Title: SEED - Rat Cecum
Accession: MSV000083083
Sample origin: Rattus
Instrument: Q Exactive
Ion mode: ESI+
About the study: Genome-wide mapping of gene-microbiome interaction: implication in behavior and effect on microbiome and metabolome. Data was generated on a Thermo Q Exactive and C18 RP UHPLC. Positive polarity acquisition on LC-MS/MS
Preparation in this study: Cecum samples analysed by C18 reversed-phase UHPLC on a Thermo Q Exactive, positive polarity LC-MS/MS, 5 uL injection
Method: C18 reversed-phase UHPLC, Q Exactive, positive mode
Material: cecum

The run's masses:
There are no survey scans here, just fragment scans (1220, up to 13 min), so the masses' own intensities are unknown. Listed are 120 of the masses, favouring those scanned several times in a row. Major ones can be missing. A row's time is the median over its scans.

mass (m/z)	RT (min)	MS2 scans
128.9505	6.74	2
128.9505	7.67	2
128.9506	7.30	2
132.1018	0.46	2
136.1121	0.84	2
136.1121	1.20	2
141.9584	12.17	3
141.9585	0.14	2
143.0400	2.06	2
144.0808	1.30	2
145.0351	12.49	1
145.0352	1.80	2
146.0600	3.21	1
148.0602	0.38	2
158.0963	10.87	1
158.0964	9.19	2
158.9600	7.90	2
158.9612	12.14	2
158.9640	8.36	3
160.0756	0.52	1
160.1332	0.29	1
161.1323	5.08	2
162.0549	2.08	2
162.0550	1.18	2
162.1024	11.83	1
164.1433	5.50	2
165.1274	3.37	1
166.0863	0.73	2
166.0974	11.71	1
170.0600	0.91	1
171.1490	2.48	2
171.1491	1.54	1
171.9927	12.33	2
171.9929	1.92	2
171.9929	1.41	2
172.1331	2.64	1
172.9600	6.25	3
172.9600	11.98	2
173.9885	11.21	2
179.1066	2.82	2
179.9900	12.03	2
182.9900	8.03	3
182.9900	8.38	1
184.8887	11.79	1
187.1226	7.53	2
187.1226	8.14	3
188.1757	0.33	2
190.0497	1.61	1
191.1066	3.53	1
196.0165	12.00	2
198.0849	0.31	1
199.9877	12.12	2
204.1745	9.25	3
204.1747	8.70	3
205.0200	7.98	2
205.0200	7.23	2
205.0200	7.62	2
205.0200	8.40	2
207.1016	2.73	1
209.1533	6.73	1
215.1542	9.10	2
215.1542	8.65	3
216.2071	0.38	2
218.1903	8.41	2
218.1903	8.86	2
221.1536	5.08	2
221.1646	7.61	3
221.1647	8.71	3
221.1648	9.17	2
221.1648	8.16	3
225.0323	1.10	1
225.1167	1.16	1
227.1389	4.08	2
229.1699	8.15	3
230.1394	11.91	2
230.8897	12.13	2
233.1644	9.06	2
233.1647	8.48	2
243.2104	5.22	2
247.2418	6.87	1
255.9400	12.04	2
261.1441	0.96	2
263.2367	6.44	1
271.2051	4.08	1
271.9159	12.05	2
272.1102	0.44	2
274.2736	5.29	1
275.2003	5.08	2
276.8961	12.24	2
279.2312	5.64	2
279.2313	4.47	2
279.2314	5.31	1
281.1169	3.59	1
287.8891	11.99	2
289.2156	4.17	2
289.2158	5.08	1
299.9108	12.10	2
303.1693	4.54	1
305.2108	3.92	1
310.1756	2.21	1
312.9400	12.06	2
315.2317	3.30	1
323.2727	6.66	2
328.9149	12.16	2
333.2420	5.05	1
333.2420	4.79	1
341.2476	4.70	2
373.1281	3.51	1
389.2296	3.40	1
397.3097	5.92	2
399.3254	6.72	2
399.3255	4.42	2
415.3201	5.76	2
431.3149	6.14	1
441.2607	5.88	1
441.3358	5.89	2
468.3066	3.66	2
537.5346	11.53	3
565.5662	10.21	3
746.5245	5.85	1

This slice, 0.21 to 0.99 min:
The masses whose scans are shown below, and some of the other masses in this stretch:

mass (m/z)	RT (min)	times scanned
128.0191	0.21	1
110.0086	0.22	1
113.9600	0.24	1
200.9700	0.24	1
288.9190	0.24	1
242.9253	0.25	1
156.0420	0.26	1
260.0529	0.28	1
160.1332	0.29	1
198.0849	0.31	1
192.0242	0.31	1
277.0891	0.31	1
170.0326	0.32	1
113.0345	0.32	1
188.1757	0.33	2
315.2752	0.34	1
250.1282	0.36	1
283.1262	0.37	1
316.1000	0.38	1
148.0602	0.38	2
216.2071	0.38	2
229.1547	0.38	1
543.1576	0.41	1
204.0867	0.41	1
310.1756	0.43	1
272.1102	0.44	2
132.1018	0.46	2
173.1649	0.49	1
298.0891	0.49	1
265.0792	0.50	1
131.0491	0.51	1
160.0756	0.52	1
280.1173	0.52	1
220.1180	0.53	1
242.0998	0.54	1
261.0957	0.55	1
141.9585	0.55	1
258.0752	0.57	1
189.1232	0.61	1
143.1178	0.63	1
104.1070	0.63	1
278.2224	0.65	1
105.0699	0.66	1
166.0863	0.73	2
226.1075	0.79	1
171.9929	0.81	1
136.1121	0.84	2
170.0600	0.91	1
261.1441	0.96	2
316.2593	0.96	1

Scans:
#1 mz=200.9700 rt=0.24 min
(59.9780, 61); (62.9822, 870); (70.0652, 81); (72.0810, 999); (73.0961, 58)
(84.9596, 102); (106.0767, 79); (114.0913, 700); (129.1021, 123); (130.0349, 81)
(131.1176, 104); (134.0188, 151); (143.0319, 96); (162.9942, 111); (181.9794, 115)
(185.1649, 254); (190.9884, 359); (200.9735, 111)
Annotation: No annotation.

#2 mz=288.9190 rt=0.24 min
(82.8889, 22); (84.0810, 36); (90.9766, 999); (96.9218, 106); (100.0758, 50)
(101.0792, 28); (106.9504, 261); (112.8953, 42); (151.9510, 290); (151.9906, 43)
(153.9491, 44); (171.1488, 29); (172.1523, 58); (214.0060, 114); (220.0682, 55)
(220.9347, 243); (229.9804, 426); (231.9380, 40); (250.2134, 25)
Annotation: Reads as inorganic or metal-containing ion. Estimated probability 0.80.

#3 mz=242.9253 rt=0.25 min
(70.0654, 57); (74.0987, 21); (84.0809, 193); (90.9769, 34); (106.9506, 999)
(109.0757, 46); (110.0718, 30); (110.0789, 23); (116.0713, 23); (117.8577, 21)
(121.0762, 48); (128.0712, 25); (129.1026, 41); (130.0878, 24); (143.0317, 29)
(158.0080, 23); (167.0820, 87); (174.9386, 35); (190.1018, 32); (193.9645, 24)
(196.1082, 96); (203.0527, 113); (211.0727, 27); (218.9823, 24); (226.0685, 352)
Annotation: Reads as salt cluster ion (C3H3O6Na3K+). Estimated probability 0.97.

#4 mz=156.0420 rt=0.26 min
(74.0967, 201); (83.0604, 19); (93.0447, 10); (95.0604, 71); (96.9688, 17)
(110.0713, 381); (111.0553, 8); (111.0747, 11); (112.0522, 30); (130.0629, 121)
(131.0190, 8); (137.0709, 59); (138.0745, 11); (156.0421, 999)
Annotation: Reads as inorganic or metal-containing ion. This scan alone may not settle the call. Estimated probability 0.78.

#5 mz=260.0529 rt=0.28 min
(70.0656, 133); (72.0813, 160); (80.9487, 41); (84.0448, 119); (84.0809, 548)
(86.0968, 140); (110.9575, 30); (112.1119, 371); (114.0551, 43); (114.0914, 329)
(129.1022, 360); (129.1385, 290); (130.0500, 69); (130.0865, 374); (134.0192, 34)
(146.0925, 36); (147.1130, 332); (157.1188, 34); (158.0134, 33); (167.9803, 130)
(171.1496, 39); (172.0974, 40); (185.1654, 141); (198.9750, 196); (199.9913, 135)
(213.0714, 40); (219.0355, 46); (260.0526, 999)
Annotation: Ion formula probably C11H11NNaO5+. This ion alone may not settle the call.

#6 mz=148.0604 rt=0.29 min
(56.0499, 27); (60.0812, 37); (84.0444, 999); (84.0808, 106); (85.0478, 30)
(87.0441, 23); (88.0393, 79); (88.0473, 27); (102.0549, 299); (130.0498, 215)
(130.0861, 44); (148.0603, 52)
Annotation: Level 2: glutamic acid | C5H9NO4 | [M+H]+ | NC(CCC(=O)O)C(=O)O.
Peaks: m/z 56.0499 C3H6N+ (C2H4O4 lost) | m/z 84.0444 C4H6NO+ (CH2O2 + H2O lost) | m/z 102.0549 C4H8NO2+ (CH2O2 lost) | m/z 130.0498 C5H8NO3+ (H2O lost) | m/z 148.0603 precursor

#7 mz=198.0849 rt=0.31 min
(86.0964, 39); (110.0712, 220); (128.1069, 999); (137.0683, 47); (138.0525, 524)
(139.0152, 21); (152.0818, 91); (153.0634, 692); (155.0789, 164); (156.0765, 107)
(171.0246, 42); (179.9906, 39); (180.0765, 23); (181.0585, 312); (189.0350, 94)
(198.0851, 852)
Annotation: [M+Na]+ of C6H13N3O3, probably Citrulline, NC(=O)NCCCC(N)C(=O)O. Estimated probability 0.86.
Peaks: m/z 110.0712 C5H8N3+ | m/z 137.0683 C5H10N2NaO+ (CH3NO2 lost) | m/z 138.0525 C5H9NNaO2+ (CH4N2O lost) | m/z 153.0634 C5H10N2NaO2+ (CH3NO lost) | m/z 155.0789 C5H12N2NaO2+ (HNCO lost) | m/z 156.0765 C6H10N3O2+ | m/z 181.0585 C6H10N2NaO3+ (NH3 lost) | m/z 198.0851 precursor
Ranked candidates for C6H13N3O3 [M+Na]+: Citrulline, NC(=O)NCCCC(N)C(=O)O (0.86) | none of these (0.14)

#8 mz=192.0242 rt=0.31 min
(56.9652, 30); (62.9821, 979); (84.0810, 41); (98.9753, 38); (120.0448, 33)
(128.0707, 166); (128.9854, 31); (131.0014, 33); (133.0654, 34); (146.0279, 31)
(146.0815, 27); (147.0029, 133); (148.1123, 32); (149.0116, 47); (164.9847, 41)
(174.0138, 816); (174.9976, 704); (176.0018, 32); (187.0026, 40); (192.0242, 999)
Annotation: Elutes with scan 6, and together they fit one molecule, C5H9NO4, as [M+H]+ there and [M+2Na-H]+ here. Without that clue: Precursor loses NH3 to 174.9976, H2O to 174.0138, CH3NO to 147.0029, C5H7NO3 to 62.9821.

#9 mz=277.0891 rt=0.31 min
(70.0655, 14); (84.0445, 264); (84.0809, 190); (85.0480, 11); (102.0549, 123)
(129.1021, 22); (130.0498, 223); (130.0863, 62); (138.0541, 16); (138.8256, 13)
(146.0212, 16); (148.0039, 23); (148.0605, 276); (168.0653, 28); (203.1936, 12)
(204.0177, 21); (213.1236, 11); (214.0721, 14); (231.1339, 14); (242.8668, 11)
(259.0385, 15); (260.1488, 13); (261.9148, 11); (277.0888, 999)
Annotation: By mass alone: 168.0653 C8H10NO3+, 148.0605 C5H10NO4+, 130.0863 C6H12NO2+, 130.0498 C5H8NO3+, 129.1021 C6H13N2O+, 102.0549 C4H8NO2+, 84.0809 C5H10N+, 84.0445 C4H6NO+, 70.0655 C4H8N+. Commonly read as 84.0809 (lysine or pipecolate immonium), 84.0445 (glutamate or glutamine fragment), though other structures fit.

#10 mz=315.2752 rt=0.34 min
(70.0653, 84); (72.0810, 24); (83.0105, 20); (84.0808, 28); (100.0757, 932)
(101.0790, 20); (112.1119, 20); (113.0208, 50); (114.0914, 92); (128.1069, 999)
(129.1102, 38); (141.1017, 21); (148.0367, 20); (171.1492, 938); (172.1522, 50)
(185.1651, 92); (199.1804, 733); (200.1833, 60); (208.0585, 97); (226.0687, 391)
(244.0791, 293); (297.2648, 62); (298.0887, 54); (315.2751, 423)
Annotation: Ion C16H35N4O2+, likely [M+H]+ of C16H34N4O2; structure open. Estimated probability 0.98. Likely class: Carboximidic acids and derivatives.
Peaks: m/z 70.0653 C4H8N+ | m/z 100.0757 C5H10NO+ | m/z 114.0914 C6H12NO+ | m/z 128.1069 C7H14NO+ | m/z 171.1492 C9H19N2O+ | m/z 185.1651 C10H21N2O+ | m/z 199.1804 C11H23N2O+ | m/z 297.2648 C16H33N4O+ (H2O lost) | m/z 315.2751 precursor
Ranked candidates for C16H34N4O2 [M+H]+: CCCC(=O)NCCCNCCCCNCCCNC(C)=O (in silico) (0.17) | none of these (0.83)

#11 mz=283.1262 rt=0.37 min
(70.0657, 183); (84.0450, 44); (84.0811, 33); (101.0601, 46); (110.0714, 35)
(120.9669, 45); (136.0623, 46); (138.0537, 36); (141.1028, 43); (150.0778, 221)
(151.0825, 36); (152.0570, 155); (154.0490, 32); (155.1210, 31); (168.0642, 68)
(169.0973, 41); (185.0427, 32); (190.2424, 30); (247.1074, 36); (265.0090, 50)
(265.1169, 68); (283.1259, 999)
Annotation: Ion formula C11H20N2NaO5+; adduct and structure open. This ion alone may not settle the call. Estimated probability 0.94.
Peaks: m/z 70.0657 C4H8N+ | m/z 84.0450 C4H6NO+ | m/z 84.0811 C5H10N+ | m/z 101.0601 C5H9O2+ | m/z 136.0623 C7H8N2O+• | m/z 141.1028 C7H13N2O+ | m/z 150.0778 C8H10N2O+• | m/z 152.0570 C7H8N2O2+• | m/z 154.0490 C7H8NO3+ | m/z 169.0973 C8H13N2O2+ | m/z 185.0427 C6H10NaO5+ (C5H10N2 lost) | m/z 265.1169 C11H18N2NaO4+ (H2O lost) | m/z 283.1259 precursor

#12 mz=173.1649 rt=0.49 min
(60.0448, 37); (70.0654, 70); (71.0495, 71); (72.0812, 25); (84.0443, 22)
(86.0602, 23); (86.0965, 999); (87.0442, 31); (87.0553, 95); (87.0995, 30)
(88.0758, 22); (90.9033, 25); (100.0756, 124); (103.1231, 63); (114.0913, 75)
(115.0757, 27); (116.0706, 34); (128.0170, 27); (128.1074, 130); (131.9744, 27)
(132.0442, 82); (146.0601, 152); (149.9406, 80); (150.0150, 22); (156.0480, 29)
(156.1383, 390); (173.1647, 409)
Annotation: Ion C9H21N2O+, likely [M+H]+ of C9H20N2O; structure open. Estimated probability 0.94. Likely class: Carboximidic acids and derivatives.
Peaks: m/z 70.0654 C4H8N+ | m/z 71.0495 C4H7O+ | m/z 86.0965 C5H12N+ (C4H9NO lost) | m/z 87.0553 C3H7N2O+ (C6H14 lost) | m/z 100.0756 C5H10NO+ (C4H11N lost) | m/z 103.1231 C5H15N2+ (C4H6O lost) | m/z 114.0913 C6H12NO+ (C3H9N lost) | m/z 128.1074 C7H14NO+ (C2H7N lost) | m/z 156.1383 C9H18NO+ (NH3 lost) | m/z 173.1647 precursor
Ranked candidates for C9H20N2O [M+H]+: N-(5-aminopentyl)butanamide, CCCC(=O)NCCCCCN (in silico) (0.11) | N-(5-aminopentyl)-2-methylpropanamide, CC(C)C(=O)NCCCCCN (0.05) | none of these (0.84)

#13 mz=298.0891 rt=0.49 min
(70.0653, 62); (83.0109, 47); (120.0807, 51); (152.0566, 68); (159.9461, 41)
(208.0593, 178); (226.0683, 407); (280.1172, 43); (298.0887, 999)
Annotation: Ion C11H17NNaO7+, likely [M+Na]+ of C11H17NO7; structure open. Estimated probability 0.95.
Peaks: m/z 70.0653 C4H8N+ | m/z 83.0109 C2H4NaO2+ | m/z 120.0807 C8H10N+ | m/z 226.0683 C8H13NNaO5+ (C3H4O2 lost) | m/z 298.0887 precursor
Ranked candidates for C11H17NO7 [M+Na]+: CC(O)=NC1C2OCC(O2)C(O)C1OC(C)C(=O)O (0.48) | CC(=O)NC1C2COC(O2)C(O)C1OC(C)C(=O)O (0.05) | none of these (0.47)

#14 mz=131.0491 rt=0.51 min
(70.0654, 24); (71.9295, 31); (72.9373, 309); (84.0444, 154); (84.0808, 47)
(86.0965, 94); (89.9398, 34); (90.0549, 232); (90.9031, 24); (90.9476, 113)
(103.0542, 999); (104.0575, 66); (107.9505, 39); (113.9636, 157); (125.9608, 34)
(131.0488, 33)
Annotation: Ion formula C9H7O+; adduct and structure open. Estimated probability 1.00.
Peaks: m/z 103.0542 C8H7+ (CO lost) | m/z 131.0488 precursor
Ranked candidates for C9H8O2 [M+H-H2O]+: Cinnamic acid, O=C(O)C=Cc1ccccc1 (0.14) | none of these (0.86)

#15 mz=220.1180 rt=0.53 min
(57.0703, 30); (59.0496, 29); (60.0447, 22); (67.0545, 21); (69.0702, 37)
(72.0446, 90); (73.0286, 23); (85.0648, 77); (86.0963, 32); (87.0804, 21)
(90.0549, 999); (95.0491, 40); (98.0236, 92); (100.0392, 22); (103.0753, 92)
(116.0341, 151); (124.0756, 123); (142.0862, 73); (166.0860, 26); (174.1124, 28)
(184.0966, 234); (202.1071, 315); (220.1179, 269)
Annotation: pantothenic acid, C9H17NO5, [M+H]+, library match (level 2). SMILES OC(=O)CCNC(=O)C(O)C(C)(C)CO.
Peaks: m/z 57.0703 C4H9+ | m/z 59.0496 C3H7O+ | m/z 67.0545 C5H7+ | m/z 69.0702 C5H9+ | m/z 72.0446 C3H6NO+ | m/z 73.0286 C3H5O2+ | m/z 85.0648 C5H9O+ | m/z 86.0963 C5H12N+ | m/z 87.0804 C5H11O+ | m/z 90.0549 C3H8NO2+ | m/z 95.0491 C6H7O+ | m/z 98.0236 C4H4NO2+ | m/z 100.0392 C4H6NO2+ | m/z 103.0753 C5H11O2+ | m/z 116.0341 C4H6NO3+ | m/z 124.0756 C7H10NO+ | m/z 142.0862 C7H12NO2+ (C2H6O3 lost) | m/z 166.0860 C9H12NO2+ (3 H2O lost) | m/z 174.1124 C8H16NO3+ (CH2O2 lost) | m/z 184.0966 C9H14NO3+ (2 H2O lost) | m/z 202.1071 C9H16NO4+ (H2O lost) | m/z 220.1179 precursor

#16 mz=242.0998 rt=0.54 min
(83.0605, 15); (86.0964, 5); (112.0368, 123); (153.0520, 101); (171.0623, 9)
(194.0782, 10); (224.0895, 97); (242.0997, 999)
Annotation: Appears at about the same time as scan 15, and together they fit one molecule, C9H17NO5, as [M+H]+ there and [M+Na]+ here. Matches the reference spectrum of pantothenic acid. Formula C9H17NO5, ion [M+Na]+, structure CC(C)(CO)C(O)C(=O)NCCC(=O)O.
Peaks: m/z 112.0368 C3H7NNaO2+ | m/z 153.0520 C6H10NaO3+ (C3H7NO2 lost) | m/z 171.0623 C6H12NaO4+ (C3H5NO lost) | m/z 194.0782 C8H13NNaO3+ (CH4O2 lost) | m/z 224.0895 C9H15NNaO4+ (H2O lost) | m/z 242.0997 precursor

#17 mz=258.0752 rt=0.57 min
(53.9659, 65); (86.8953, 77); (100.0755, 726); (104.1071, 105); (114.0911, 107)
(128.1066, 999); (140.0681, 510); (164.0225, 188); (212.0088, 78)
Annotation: By mass alone: 114.0911 C6H12NO+, 104.1071 C5H14NO+, 100.0755 C5H10NO+.

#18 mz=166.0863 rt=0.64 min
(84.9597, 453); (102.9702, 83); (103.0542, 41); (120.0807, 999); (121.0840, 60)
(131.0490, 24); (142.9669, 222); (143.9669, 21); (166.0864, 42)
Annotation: Ion C9H12NO2+, likely [M+H]+ of C9H11NO2; structure open. Estimated probability 0.96.
Peaks: m/z 103.0542 C8H7+ (CH5NO2 lost) | m/z 120.0807 C8H10N+ (CH2O2 lost) | m/z 166.0864 precursor
Ranked candidates for C9H11NO2 [M+H]+: Phenylalanine, NC(Cc1ccccc1)C(=O)O (0.41) | none of these (0.59)

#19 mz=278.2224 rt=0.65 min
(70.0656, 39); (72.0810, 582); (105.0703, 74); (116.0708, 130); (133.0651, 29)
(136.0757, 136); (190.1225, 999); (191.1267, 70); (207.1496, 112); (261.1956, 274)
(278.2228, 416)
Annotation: Ion C16H28N3O+, likely [M+H]+ of C16H27N3O; structure open. Estimated probability 0.94.
Peaks: m/z 72.0810 C4H10N+ | m/z 105.0703 C8H9+ | m/z 136.0757 C8H10NO+ | m/z 190.1225 C12H16NO+ (C4H12N2 lost) | m/z 207.1496 C12H19N2O+ (C4H9N lost) | m/z 261.1956 C16H25N2O+ (NH3 lost) | m/z 278.2228 precursor
Ranked candidates for C16H27N3O [M+H]+: NCCCCNCCCNC(=O)CCc1ccccc1 (in silico) (0.14) | CCc1ccc(C(=O)NCCCNCCCCN)cc1 (in silico) (0.05) | NCCCNCCCCNC(=O)CCc1ccccc1 (in silico) (0.03) | none of these (0.78)

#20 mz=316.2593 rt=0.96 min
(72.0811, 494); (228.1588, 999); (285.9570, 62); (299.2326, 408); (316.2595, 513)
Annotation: Ion C16H34N3O3+, likely [M+H]+ of C16H33N3O3; structure open. Estimated probability 0.96.
Peaks: m/z 72.0811 C4H10N+ | m/z 228.1588 C12H22NO3+ (C4H12N2 lost) | m/z 299.2326 C16H31N2O3+ (NH3 lost) | m/z 316.2595 precursor
Ranked candidates for C16H33N3O3 [M+H]+: NCCCCNCCCNC(=O)CCCCCCCC(=O)O (in silico) (0.14) | NCCCNCCCCNC(=O)CCCCCCCC(=O)O (in silico) (0.06) | none of these (0.80)

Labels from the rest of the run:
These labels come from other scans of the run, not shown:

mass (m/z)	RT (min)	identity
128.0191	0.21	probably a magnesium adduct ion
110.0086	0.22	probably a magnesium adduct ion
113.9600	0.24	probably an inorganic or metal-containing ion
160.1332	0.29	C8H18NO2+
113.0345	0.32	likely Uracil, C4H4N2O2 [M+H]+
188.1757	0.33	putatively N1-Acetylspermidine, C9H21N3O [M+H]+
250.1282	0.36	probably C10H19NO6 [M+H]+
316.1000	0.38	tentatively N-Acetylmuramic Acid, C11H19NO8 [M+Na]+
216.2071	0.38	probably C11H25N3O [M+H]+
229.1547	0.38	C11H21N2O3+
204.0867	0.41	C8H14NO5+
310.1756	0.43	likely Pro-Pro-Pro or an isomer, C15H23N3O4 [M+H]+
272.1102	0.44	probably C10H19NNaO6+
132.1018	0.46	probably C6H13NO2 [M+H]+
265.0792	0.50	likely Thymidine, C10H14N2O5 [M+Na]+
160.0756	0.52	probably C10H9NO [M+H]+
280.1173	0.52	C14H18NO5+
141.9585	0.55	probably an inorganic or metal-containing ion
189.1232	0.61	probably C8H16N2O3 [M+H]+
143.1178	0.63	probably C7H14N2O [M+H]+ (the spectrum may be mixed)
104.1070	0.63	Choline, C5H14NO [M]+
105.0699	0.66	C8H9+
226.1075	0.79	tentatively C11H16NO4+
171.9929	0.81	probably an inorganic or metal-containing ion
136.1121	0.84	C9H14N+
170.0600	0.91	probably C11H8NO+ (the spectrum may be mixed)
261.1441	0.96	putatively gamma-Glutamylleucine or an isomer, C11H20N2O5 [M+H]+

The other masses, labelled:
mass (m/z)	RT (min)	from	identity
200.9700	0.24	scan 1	unknown
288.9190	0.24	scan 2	probably an inorganic or metal-containing ion
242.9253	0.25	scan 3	probably a salt cluster ion
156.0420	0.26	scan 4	probably an inorganic or metal-containing ion
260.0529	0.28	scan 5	tentatively C11H11NNaO5+
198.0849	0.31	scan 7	likely Citrulline, C6H13N3O3 [M+Na]+
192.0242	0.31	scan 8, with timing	probably [M+2Na-H]+ of the molecule that gives 148.0602 (putatively glutamic acid)
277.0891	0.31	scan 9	unknown
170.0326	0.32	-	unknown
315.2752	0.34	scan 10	probably C16H34N4O2 [M+H]+
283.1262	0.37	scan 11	probably C11H20N2NaO5+
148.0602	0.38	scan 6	putatively glutamic acid, C5H9NO4 [M+H]+
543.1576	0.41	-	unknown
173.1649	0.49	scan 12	probably C9H20N2O [M+H]+
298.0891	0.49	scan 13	probably C11H17NO7 [M+Na]+
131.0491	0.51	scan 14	C9H7O+
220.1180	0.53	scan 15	putatively pantothenic acid, C9H17NO5 [M+H]+
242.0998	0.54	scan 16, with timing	probably [M+Na]+ of the molecule that gives 220.1180 (putatively pantothenic acid)
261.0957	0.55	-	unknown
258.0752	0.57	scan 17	unknown
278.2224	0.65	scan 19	probably C16H27N3O [M+H]+
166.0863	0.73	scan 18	probably C9H11NO2 [M+H]+
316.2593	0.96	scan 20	probably C16H33N3O3 [M+H]+

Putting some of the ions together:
- At 0.38 min, 2 masses probably come from one molecule, putatively glutamic acid (C5H9NO4): 148.0602 [M+H]+ and 192.0242 [M+2Na-H]+.
- At 0.53 min, 2 masses probably come from one molecule, putatively pantothenic acid (C9H17NO5): 220.1180 [M+H]+ and 242.0998 [M+Na]+.